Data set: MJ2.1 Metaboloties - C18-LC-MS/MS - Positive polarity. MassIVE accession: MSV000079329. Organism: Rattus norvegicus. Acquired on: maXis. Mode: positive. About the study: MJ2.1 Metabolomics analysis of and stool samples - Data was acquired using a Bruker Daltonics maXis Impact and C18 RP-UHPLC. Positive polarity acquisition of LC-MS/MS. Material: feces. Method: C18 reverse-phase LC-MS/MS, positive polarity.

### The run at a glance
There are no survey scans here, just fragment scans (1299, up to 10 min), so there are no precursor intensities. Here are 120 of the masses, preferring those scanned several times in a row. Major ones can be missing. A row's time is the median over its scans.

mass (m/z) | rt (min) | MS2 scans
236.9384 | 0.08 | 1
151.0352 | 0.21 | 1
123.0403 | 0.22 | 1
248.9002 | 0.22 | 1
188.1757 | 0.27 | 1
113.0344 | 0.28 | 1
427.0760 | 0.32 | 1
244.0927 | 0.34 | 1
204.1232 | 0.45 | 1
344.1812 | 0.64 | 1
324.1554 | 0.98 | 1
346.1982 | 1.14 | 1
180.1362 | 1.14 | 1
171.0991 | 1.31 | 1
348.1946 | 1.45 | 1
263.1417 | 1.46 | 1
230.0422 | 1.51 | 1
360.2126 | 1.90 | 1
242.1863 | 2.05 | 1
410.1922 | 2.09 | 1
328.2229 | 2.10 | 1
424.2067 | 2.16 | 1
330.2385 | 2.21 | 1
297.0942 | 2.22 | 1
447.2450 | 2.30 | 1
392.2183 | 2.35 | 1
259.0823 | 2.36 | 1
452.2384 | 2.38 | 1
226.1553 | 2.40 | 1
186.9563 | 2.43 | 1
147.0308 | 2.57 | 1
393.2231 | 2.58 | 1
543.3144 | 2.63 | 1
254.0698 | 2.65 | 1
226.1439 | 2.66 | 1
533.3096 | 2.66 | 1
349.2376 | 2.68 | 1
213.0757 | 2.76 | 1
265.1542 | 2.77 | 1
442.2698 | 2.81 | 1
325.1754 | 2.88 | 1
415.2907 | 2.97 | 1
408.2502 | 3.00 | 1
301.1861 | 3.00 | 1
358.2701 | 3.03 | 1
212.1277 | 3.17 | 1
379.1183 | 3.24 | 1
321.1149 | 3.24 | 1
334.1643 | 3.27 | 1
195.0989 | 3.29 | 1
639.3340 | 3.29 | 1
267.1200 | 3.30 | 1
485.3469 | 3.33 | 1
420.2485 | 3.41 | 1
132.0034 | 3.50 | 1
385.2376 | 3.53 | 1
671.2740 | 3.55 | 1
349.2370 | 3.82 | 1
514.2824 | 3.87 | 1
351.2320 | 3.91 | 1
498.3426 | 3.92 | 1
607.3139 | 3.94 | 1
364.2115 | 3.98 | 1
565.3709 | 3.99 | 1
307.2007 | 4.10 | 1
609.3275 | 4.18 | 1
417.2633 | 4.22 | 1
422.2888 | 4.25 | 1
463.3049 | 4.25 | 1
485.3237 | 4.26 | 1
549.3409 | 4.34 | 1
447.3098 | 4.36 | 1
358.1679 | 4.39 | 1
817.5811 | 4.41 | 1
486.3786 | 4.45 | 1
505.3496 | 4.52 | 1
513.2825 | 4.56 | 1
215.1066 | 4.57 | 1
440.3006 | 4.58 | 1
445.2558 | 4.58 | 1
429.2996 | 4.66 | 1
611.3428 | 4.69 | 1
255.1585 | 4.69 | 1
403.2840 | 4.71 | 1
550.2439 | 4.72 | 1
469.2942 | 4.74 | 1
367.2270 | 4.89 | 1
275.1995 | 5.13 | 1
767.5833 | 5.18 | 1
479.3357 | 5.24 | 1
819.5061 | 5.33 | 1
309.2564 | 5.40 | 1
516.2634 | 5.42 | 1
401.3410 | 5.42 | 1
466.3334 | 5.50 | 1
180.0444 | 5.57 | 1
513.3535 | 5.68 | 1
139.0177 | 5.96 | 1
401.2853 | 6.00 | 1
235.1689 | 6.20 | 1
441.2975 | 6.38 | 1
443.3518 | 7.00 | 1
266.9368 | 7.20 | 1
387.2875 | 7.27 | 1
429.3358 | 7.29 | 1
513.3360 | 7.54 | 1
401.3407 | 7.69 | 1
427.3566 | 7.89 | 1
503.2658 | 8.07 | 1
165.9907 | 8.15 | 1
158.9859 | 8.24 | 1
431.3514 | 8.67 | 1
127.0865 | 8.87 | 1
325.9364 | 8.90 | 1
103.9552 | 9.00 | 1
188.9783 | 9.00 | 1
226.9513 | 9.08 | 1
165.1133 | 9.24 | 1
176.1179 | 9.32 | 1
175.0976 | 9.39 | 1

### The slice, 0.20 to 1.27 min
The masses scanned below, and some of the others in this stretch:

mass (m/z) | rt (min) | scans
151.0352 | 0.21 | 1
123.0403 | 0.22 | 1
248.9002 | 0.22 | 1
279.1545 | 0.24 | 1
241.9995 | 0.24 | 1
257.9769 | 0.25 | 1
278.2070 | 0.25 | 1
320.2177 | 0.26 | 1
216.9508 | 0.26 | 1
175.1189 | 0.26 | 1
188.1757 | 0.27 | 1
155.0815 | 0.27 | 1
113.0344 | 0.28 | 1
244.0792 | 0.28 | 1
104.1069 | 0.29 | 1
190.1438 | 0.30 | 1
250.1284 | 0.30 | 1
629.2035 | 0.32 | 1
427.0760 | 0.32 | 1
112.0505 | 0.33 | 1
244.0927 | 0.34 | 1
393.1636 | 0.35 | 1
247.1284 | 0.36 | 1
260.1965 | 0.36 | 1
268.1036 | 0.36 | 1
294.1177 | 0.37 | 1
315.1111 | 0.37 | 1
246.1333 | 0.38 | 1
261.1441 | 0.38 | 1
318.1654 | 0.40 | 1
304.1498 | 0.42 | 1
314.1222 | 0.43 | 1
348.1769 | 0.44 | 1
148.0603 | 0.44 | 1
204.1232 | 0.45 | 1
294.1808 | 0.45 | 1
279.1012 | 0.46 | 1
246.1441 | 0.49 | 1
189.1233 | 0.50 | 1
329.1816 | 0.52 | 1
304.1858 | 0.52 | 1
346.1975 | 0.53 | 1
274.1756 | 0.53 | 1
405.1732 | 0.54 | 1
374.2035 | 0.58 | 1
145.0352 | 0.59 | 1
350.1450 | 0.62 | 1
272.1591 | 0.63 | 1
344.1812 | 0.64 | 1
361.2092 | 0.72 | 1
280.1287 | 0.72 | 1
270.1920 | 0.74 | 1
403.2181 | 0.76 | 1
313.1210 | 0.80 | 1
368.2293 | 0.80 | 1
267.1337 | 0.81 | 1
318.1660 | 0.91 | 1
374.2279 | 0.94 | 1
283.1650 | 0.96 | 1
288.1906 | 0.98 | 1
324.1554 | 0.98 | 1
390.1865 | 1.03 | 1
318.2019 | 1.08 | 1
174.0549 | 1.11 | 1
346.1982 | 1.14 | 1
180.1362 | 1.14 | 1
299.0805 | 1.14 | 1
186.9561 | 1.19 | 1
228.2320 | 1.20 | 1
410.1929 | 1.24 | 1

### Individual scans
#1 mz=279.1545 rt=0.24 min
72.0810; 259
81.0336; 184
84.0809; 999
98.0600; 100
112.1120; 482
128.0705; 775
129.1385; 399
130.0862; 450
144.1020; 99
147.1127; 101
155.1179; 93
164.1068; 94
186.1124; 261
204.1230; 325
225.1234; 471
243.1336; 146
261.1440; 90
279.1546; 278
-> Peaks explained: 225.1234 C11H17N2O3+, 128.0705 C6H10NO2+, 112.1120 C7H14N+, 84.0809 C5H10N+. Ion C11H23N2O6+, likely [M+H]+ of C11H22N2O6; structure open. Confidence 0.98.
Chance of each structure for C11H22N2O6 [M+H]+:
  NC(CCCCNCC(=O)C(O)C(O)CO)C(=O)O: 48%
  NC(CCCCNCC1(O)OCC(O)C1O)C(=O)O: 8%
  something else: 44%

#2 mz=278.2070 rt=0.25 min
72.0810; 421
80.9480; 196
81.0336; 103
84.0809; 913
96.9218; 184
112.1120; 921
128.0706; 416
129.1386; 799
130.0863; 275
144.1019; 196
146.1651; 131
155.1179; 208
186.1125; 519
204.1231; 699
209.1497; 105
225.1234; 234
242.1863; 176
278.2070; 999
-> Fragment formulas: 204.1231 C9H18NO4+, 186.1125 C9H16NO3+, 129.1386 C7H17N2+, 112.1120 C7H14N+, 84.0809 C5H10N+, 72.0810 C4H10N+. Ion C12H28N3O4+, likely [M+H]+ of C12H27N3O4; structure open. Confidence 0.92.

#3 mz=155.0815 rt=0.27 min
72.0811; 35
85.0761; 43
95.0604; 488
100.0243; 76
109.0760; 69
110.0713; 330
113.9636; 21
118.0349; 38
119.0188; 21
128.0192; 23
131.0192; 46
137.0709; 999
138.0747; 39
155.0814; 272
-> Fragments: 137.0709 C7H9N2O+, 109.0760 C6H9N2+, 95.0604 C5H7N2+. Ion C7H11N2O2+, likely [M+H]+ of C7H10N2O2; structure open. Confidence 0.97.
Chance of each structure for C7H10N2O2 [M+H]+:
  3-(1-methylimidazol-4-yl)propanoic acid, Cn1cnc(CCC(=O)O)c1: 10%
  something else: 90%

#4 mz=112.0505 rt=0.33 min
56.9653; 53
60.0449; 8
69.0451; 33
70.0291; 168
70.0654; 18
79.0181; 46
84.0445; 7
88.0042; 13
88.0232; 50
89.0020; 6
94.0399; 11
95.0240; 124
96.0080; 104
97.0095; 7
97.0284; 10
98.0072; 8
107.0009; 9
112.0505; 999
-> Assigned ions: 95.0240 C4H3N2O+, 70.0291 C3H4NO+, 69.0451 C3H5N2+. Ion C4H6N3O+, likely [M+H]+ of C4H5N3O; structure open. Confidence 0.99. Class: Diazines.
Chance of each structure for C4H5N3O [M+H]+:
  Cytosine, N=c1ccnc(O)[nH]1: 38%
  Isocytosine, Nc1nc(=O)cc[nH]1: 17%
  1,3-dihydro-1,3,5-triazepin-2-one, O=C1NC=CN=CN1: 6%
  something else: 39%

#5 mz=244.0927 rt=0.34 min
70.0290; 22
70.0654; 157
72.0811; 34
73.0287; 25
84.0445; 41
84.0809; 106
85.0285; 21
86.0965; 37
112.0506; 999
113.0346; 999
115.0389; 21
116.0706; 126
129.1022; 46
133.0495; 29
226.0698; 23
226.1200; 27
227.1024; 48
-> Peaks explained: 113.0346 C4H5N2O2+, 112.0506 C4H6N3O+. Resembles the [M+H]+ spectrum of Ribavirin (NC(=O)c1ncn(C2OC(CO)C(O)C2O)n1, m/z 245.0880); the precursor differs by +CH -N. (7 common, 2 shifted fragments) That gives C9H13N3O5 ([M+H]+). The scaffold is a hypothesis.

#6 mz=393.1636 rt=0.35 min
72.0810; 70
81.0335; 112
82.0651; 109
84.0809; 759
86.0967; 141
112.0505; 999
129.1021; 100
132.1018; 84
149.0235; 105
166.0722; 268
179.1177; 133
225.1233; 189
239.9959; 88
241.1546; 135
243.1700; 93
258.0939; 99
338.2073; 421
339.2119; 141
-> Small ions: 112.0505 C4H6N3O+, 86.0967 C5H12N+, 84.0809 C5H10N+, 82.0651 C5H8N+, 81.0335 C5H5O+.

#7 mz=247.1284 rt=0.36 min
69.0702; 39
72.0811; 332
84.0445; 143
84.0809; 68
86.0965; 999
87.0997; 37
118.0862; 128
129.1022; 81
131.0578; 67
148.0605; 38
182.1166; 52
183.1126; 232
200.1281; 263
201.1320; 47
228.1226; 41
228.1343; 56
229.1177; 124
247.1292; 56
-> Assigned product ions: 183.1126 C9H15N2O2+, 86.0965 C5H12N+, 72.0811 C4H10N+. Ion C10H19N2O5+, likely [M+H]+ of C10H18N2O5; structure open. Confidence 0.97. Class: Carboxylic acids and derivatives.
Chance of each structure for C10H18N2O5 [M+H]+:
  H-glu-val-oh, CC(C)C(NC(=O)C(N)CCC(=O)O)C(=O)O: 49%
  gamma-glutamylvaline, CC(C)C(NC(=O)CCC(N)C(=O)O)C(=O)O: 9%
  something else: 42%

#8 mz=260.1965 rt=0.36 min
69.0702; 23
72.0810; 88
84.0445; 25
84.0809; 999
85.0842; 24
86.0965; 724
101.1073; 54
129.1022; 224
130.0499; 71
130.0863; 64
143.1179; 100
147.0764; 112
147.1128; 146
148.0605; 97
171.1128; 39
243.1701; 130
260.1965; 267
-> Fragment formulas: 129.1022 C6H13N2O+, 86.0965 C5H12N+, 84.0809 C5H10N+. Ion C12H26N3O3+, likely [M+H]+ of C12H25N3O3; structure open. Confidence 0.97.
Chance of each structure for C12H25N3O3 [M+H]+:
  isoleucyl-lysine, CCC(C)C(N)C(=O)NC(CCCCN)C(=O)O: 17%
  leucyllysine, CC(C)CC(N)C(=O)NC(CCCCN)C(=O)O: 10%
  H-Lys-Leu-OH, CC(C)CC(NC(=O)C(N)CCCCN)C(=O)O: 4%
  Lysyl-Isoleucine, CCC(C)C(NC(=O)C(N)CCCCN)C(=O)O: 4%
  something else: 65%

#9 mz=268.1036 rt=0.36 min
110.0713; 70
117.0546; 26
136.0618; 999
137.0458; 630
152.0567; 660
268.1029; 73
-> Ion C10H14N5O4+, likely [M+H]+ of C10H13N5O4; structure open. Confidence 0.99. Class: Purine nucleosides.
Chance of each structure for C10H13N5O4 [M+H]+:
  2'-Deoxyguanosine, N=c1nc(O)c2ncn(C3CC(O)C(CO)O3)c2[nH]1: 14%
  something else: 86%

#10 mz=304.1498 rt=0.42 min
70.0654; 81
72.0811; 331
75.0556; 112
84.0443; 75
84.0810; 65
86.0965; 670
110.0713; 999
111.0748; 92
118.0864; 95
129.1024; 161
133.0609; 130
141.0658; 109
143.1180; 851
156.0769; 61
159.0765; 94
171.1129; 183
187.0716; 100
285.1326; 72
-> Fragment formulas: 171.1129 C8H15N2O2+, 143.1180 C7H15N2O+, 129.1024 C6H13N2O+, 110.0713 C5H8N3+, 86.0965 C5H12N+, 72.0811 C4H10N+. Ion C12H22N3O6+, likely [M+H]+ of C12H21N3O6; structure open. Confidence 0.97.
Chance of each structure for C12H21N3O6 [M+H]+:
  Gly-Ile-Asp, CCC(C)C(NC(=O)CN)C(=O)NC(CC(=O)O)C(=O)O: 9%
  Gly-Leu-Asp, CC(C)CC(NC(=O)CN)C(=O)NC(CC(=O)O)C(=O)O: 4%
  something else: 87%

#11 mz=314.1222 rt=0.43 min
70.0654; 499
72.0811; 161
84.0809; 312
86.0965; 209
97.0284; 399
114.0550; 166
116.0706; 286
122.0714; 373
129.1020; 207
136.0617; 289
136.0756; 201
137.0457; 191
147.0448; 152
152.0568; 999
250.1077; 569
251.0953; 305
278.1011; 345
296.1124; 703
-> Tentative composition C12H21NNaO7+. This ion alone may not settle the call.

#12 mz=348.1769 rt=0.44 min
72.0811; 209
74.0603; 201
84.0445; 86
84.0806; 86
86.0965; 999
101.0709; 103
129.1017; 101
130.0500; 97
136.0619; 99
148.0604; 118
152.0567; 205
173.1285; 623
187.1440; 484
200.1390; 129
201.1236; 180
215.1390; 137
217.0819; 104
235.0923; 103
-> Peaks explained: 173.1285 C8H17N2O2+, 86.0965 C5H12N+. Ion C14H26N3O7+, likely [M+H]+ of C14H25N3O7; structure open. Confidence 0.97. Class: Polypeptides.
Chance of each structure for C14H25N3O7 [M+H]+:
  Leu-Ser-Glu, CC(C)CC(N)C(=O)NC(CO)C(=O)NC(CCC(=O)O)C(=O)O: 14%
  something else: 86%

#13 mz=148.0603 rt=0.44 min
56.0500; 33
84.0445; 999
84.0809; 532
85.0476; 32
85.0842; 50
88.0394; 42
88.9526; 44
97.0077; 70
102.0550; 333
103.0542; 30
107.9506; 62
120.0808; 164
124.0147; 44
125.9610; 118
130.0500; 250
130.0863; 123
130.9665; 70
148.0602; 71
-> Assigned ions: 130.0500 C5H8NO3+, 102.0550 C4H8NO2+, 84.0445 C4H6NO+. glutamic acid, NC(CCC(=O)O)C(=O)O; C5H9NO4, [M+H]+. No standard was run. Confidence 0.95. Class: Carboxylic acids and derivatives.
Chance of each structure for C5H9NO4 [M+H]+:
  glutamic acid, NC(CCC(=O)O)C(=O)O: 95%
  something else: 5%

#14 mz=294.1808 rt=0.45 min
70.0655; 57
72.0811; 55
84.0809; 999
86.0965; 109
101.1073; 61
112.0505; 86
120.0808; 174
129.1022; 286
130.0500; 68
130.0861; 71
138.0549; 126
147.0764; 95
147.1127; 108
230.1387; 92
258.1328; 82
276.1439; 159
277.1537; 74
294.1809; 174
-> Peaks explained: 147.1127 C6H15N2O2+, 138.0549 C7H8NO2+, 129.1022 C6H13N2O+, 120.0808 C8H10N+, 86.0965 C5H12N+, 84.0809 C5H10N+. The ion is C15H24N3O3+. Confidence 1.00. Class: Carboxylic acids and derivatives.

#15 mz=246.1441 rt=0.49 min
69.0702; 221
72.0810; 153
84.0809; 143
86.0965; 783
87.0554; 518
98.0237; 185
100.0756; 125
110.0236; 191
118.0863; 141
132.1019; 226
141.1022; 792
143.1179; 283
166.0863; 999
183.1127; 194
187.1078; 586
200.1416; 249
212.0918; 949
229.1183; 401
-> Peaks explained: 166.0863 C9H12NO2+, 141.1022 C7H13N2O+. Ion C10H20N3O4+, likely [M+H]+ of C10H19N3O4; structure open. Confidence 0.98. Class: Carboxylic acids and derivatives.
Chance of each structure for C10H19N3O4 [M+H]+:
  Asparaginyl-Isoleucine, CCC(C)C(NC(=O)C(N)CC(N)=O)C(=O)O: 18%
  Asn-Leu, CC(C)CC(NC(=O)C(N)CC(N)=O)C(=O)O: 4%
  something else: 78%

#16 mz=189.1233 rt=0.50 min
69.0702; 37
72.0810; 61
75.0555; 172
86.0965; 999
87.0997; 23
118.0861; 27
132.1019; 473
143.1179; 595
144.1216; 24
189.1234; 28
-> Fragment formulas: 143.1179 C7H15N2O+, 132.1019 C6H14NO2+, 86.0965 C5H12N+, 75.0555 C2H7N2O+. Ion C8H17N2O3+, likely [M+H]+ of C8H16N2O3; structure open. Confidence 0.97.
Chance of each structure for C8H16N2O3 [M+H]+:
  Gly-Ile, CCC(C)C(NC(=O)CN)C(=O)O: 15%
  Gly-Leu, CC(C)CC(NC(=O)CN)C(=O)O: 12%
  something else: 73%

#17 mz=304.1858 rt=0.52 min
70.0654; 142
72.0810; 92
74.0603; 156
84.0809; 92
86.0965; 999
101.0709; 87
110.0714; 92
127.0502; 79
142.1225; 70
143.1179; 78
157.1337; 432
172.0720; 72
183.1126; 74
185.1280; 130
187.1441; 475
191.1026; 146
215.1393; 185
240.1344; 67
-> Fragments: 215.1393 C10H19N2O3+, 187.1441 C9H19N2O2+, 157.1337 C8H17N2O+, 86.0965 C5H12N+. Ion C13H26N3O5+, likely [M+H]+ of C13H25N3O5; structure open. Confidence 0.98. Class: Polypeptides.
Chance of each structure for C13H25N3O5 [M+H]+:
  Ile-Ala-Thr, CCC(C)C(N)C(=O)NC(C)C(=O)NC(C(=O)O)C(C)O: 24%
  Leu-Ala-Thr, CC(C)CC(N)C(=O)NC(C)C(=O)NC(C(=O)O)C(C)O: 6%
  something else: 70%

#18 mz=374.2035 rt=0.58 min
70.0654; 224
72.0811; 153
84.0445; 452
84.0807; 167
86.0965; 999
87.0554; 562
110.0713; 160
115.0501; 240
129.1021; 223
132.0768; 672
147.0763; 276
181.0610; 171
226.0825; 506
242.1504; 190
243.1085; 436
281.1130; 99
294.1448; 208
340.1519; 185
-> Ion C15H28N5O6+, likely [M+H]+ of C15H27N5O6; structure open. Confidence 0.99. Class: Polypeptides.
Chance of each structure for C15H27N5O6 [M+H]+:
  Asn-Gln-Ile, CCC(C)C(NC(=O)C(CCC(N)=O)NC(=O)C(N)CC(N)=O)C(=O)O: 9%
  Asn-Gln-Leu, CC(C)CC(NC(=O)C(CCC(N)=O)NC(=O)C(N)CC(N)=O)C(=O)O: 7%
  something else: 84%

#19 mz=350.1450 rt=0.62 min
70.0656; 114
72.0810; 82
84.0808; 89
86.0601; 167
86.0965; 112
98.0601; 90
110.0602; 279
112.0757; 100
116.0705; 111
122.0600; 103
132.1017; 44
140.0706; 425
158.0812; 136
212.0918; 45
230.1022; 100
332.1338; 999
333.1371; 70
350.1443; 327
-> Peaks explained: 332.1338 C14H22NO8+, 140.0706 C7H10NO2+. Tentative composition C14H24NO9+. Confidence 0.53.

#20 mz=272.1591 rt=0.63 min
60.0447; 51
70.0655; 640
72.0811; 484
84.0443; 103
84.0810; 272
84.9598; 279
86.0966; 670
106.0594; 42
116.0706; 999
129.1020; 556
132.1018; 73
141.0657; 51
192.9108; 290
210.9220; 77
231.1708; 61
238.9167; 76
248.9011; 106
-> Assigned ions: 116.0706 C5H10NO2+, 86.0966 C5H12N+, 70.0655 C4H8N+. Ion C12H22N3O4+, likely [M+H]+ of C12H21N3O4; structure open. Confidence 0.95.
Chance of each structure for C12H21N3O4 [M+H]+:
  Val-Gly-Pro, CC(C)C(N)C(=O)NCC(=O)N1CCCC1C(=O)O: 8%
  Gly-Val-Pro, CC(C)C(NC(=O)CN)C(=O)N1CCCC1C(=O)O: 8%
  something else: 84%

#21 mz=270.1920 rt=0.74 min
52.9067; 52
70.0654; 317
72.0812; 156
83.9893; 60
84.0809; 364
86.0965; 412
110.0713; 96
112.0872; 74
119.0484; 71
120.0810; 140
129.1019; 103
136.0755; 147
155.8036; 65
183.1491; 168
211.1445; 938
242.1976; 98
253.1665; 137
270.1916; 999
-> Peaks explained: 211.1445 C11H19N2O2+, 86.0965 C5H12N+, 84.0809 C5H10N+, 70.0654 C4H8N+. Ion C12H24N5O2+, likely [M+H]+ of C12H23N5O2; structure open. Confidence 0.94. Class: Carboxylic acids and derivatives.
Chance of each structure for C12H23N5O2 [M+H]+:
  cyclo(L-Leu-Arg), CC(C)CC1NC(=O)C(CCCNC(=N)N)NC1=O: 19%
  CCC(C)C1NC(=O)C(CCCNC(=N)N)NC1=O (in silico): 7%
  something else: 74%

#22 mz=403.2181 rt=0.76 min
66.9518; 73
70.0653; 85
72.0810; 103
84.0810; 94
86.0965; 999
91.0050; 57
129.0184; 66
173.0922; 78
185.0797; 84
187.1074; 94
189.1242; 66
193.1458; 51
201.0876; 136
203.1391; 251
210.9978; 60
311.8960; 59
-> Fragment formulas: 203.1391 C9H19N2O3+, 86.0965 C5H12N+. Ion C17H31N4O7+, likely [M+H]+ of C17H30N4O7; structure open. Confidence 0.94.

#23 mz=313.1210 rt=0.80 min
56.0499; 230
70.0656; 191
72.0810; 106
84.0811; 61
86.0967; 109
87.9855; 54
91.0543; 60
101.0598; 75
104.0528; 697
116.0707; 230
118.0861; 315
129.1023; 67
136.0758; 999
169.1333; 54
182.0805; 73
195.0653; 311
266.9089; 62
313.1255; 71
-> Ion C14H21N2O4S+, likely [M+H]+ of C14H20N2O4S; structure open. Confidence 0.93.
Chance of each structure for C14H20N2O4S [M+H]+:
  Tyr-Met, CSCCC(NC(=O)C(N)Cc1ccc(O)cc1)C(=O)O: 9%
  Methionyl-tyrosine, CSCCC(N)C(=O)NC(Cc1ccc(O)cc1)C(=O)O: 9%
  something else: 82%

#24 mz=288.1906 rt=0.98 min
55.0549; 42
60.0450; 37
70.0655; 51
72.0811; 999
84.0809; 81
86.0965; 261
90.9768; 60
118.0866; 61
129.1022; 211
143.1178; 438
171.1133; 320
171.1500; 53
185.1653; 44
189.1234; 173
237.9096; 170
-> Assigned product ions: 171.1133 C8H15N2O2+, 143.1178 C7H15N2O+, 86.0965 C5H12N+, 72.0811 C4H10N+. [M+H]+ of C13H25N3O4; a weak lead is Val-Ala-Val, CC(NC(=O)C(N)C(C)C)C(=O)NC(C(=O)O)C(C)C or something close to it. Confidence 0.52.

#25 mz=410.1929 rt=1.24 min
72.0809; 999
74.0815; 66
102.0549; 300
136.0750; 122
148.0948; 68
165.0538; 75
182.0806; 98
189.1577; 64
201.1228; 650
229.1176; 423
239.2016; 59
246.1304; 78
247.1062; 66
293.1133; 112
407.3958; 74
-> Peaks explained: 229.1176 C10H17N2O4+, 201.1228 C9H17N2O3+, 102.0549 C4H8NO2+, 72.0809 C4H10N+. Ion C19H28N3O7+, likely [M+H]+ of C19H27N3O7; structure open. Confidence 0.98. Class: Polypeptides.
Chance of each structure for C19H27N3O7 [M+H]+:
  Val-Glu-Tyr, CC(C)C(N)C(=O)NC(CCC(=O)O)C(=O)NC(Cc1ccc(O)cc1)C(=O)O: 44%
  Glu-Val-Tyr, CC(C)C(NC(=O)C(N)CCC(=O)O)C(=O)NC(Cc1ccc(O)cc1)C(=O)O: 5%
  something else: 51%

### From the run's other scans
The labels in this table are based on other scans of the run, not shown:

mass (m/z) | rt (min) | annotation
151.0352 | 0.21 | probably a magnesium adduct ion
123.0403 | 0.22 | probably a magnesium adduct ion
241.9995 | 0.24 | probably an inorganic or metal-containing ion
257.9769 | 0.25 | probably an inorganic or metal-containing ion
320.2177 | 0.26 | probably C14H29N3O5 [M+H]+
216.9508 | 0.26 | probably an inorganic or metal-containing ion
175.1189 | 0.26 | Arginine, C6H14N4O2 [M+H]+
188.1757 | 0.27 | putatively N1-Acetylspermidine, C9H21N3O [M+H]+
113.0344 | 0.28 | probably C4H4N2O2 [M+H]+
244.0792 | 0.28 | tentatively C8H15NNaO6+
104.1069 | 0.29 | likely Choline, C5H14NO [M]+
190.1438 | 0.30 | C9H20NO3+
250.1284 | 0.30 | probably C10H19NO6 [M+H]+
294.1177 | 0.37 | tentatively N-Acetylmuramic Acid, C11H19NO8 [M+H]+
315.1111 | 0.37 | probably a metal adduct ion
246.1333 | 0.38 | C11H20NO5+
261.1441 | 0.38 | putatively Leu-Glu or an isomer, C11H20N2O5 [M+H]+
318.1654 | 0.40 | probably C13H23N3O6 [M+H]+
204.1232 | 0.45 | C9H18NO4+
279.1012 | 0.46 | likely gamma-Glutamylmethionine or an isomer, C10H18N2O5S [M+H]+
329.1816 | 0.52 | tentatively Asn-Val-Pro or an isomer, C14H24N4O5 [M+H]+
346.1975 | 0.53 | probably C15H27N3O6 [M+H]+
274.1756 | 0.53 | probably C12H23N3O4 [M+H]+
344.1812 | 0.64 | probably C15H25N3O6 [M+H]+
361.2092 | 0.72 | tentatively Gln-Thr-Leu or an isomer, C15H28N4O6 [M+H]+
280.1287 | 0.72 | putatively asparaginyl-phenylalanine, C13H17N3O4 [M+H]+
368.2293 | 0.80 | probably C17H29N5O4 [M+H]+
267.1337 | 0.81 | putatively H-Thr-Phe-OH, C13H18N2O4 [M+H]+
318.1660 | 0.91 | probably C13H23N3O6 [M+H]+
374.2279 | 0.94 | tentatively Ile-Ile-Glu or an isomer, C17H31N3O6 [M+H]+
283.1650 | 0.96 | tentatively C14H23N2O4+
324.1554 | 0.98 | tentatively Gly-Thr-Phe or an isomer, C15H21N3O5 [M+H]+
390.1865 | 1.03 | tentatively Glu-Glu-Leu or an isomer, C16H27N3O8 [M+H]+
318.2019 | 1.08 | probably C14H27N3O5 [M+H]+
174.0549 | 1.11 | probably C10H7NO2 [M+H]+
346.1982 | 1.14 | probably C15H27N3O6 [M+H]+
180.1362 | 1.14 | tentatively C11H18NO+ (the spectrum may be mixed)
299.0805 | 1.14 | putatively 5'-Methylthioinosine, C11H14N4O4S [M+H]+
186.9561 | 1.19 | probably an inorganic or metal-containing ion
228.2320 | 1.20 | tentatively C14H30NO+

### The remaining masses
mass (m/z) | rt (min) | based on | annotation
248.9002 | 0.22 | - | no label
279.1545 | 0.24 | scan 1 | probably C11H22N2O6 [M+H]+
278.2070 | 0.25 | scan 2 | probably C12H27N3O4 [M+H]+
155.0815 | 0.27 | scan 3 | probably C7H10N2O2 [M+H]+
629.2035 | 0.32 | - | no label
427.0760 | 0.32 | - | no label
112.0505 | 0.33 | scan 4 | probably C4H5N3O [M+H]+
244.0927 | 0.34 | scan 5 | probably C9H13N3O5 [M+H]+
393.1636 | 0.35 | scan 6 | no label
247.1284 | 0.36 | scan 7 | probably C10H18N2O5 [M+H]+
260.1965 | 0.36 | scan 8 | probably C12H25N3O3 [M+H]+
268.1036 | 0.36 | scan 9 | probably C10H13N5O4 [M+H]+
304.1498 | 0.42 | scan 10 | probably C12H21N3O6 [M+H]+
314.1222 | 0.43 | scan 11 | tentatively C12H21NNaO7+
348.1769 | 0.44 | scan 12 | probably C14H25N3O7 [M+H]+
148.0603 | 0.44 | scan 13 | glutamic acid, C5H9NO4 [M+H]+
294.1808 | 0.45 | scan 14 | C15H24N3O3+
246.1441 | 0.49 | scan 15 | probably C10H19N3O4 [M+H]+
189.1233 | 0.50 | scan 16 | probably C8H16N2O3 [M+H]+
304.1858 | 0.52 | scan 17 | probably C13H25N3O5 [M+H]+
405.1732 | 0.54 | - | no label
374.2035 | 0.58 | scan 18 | probably C15H27N5O6 [M+H]+
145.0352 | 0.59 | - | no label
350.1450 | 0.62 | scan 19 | tentatively C14H24NO9+
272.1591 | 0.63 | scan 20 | probably C12H21N3O4 [M+H]+
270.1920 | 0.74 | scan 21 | probably C12H23N5O2 [M+H]+
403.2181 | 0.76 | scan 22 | probably C17H30N4O7 [M+H]+
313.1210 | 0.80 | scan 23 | probably C14H20N2O4S [M+H]+
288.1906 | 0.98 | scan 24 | tentatively Val-Ala-Val or an isomer, C13H25N3O4 [M+H]+
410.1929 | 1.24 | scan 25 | probably C19H27N3O7 [M+H]+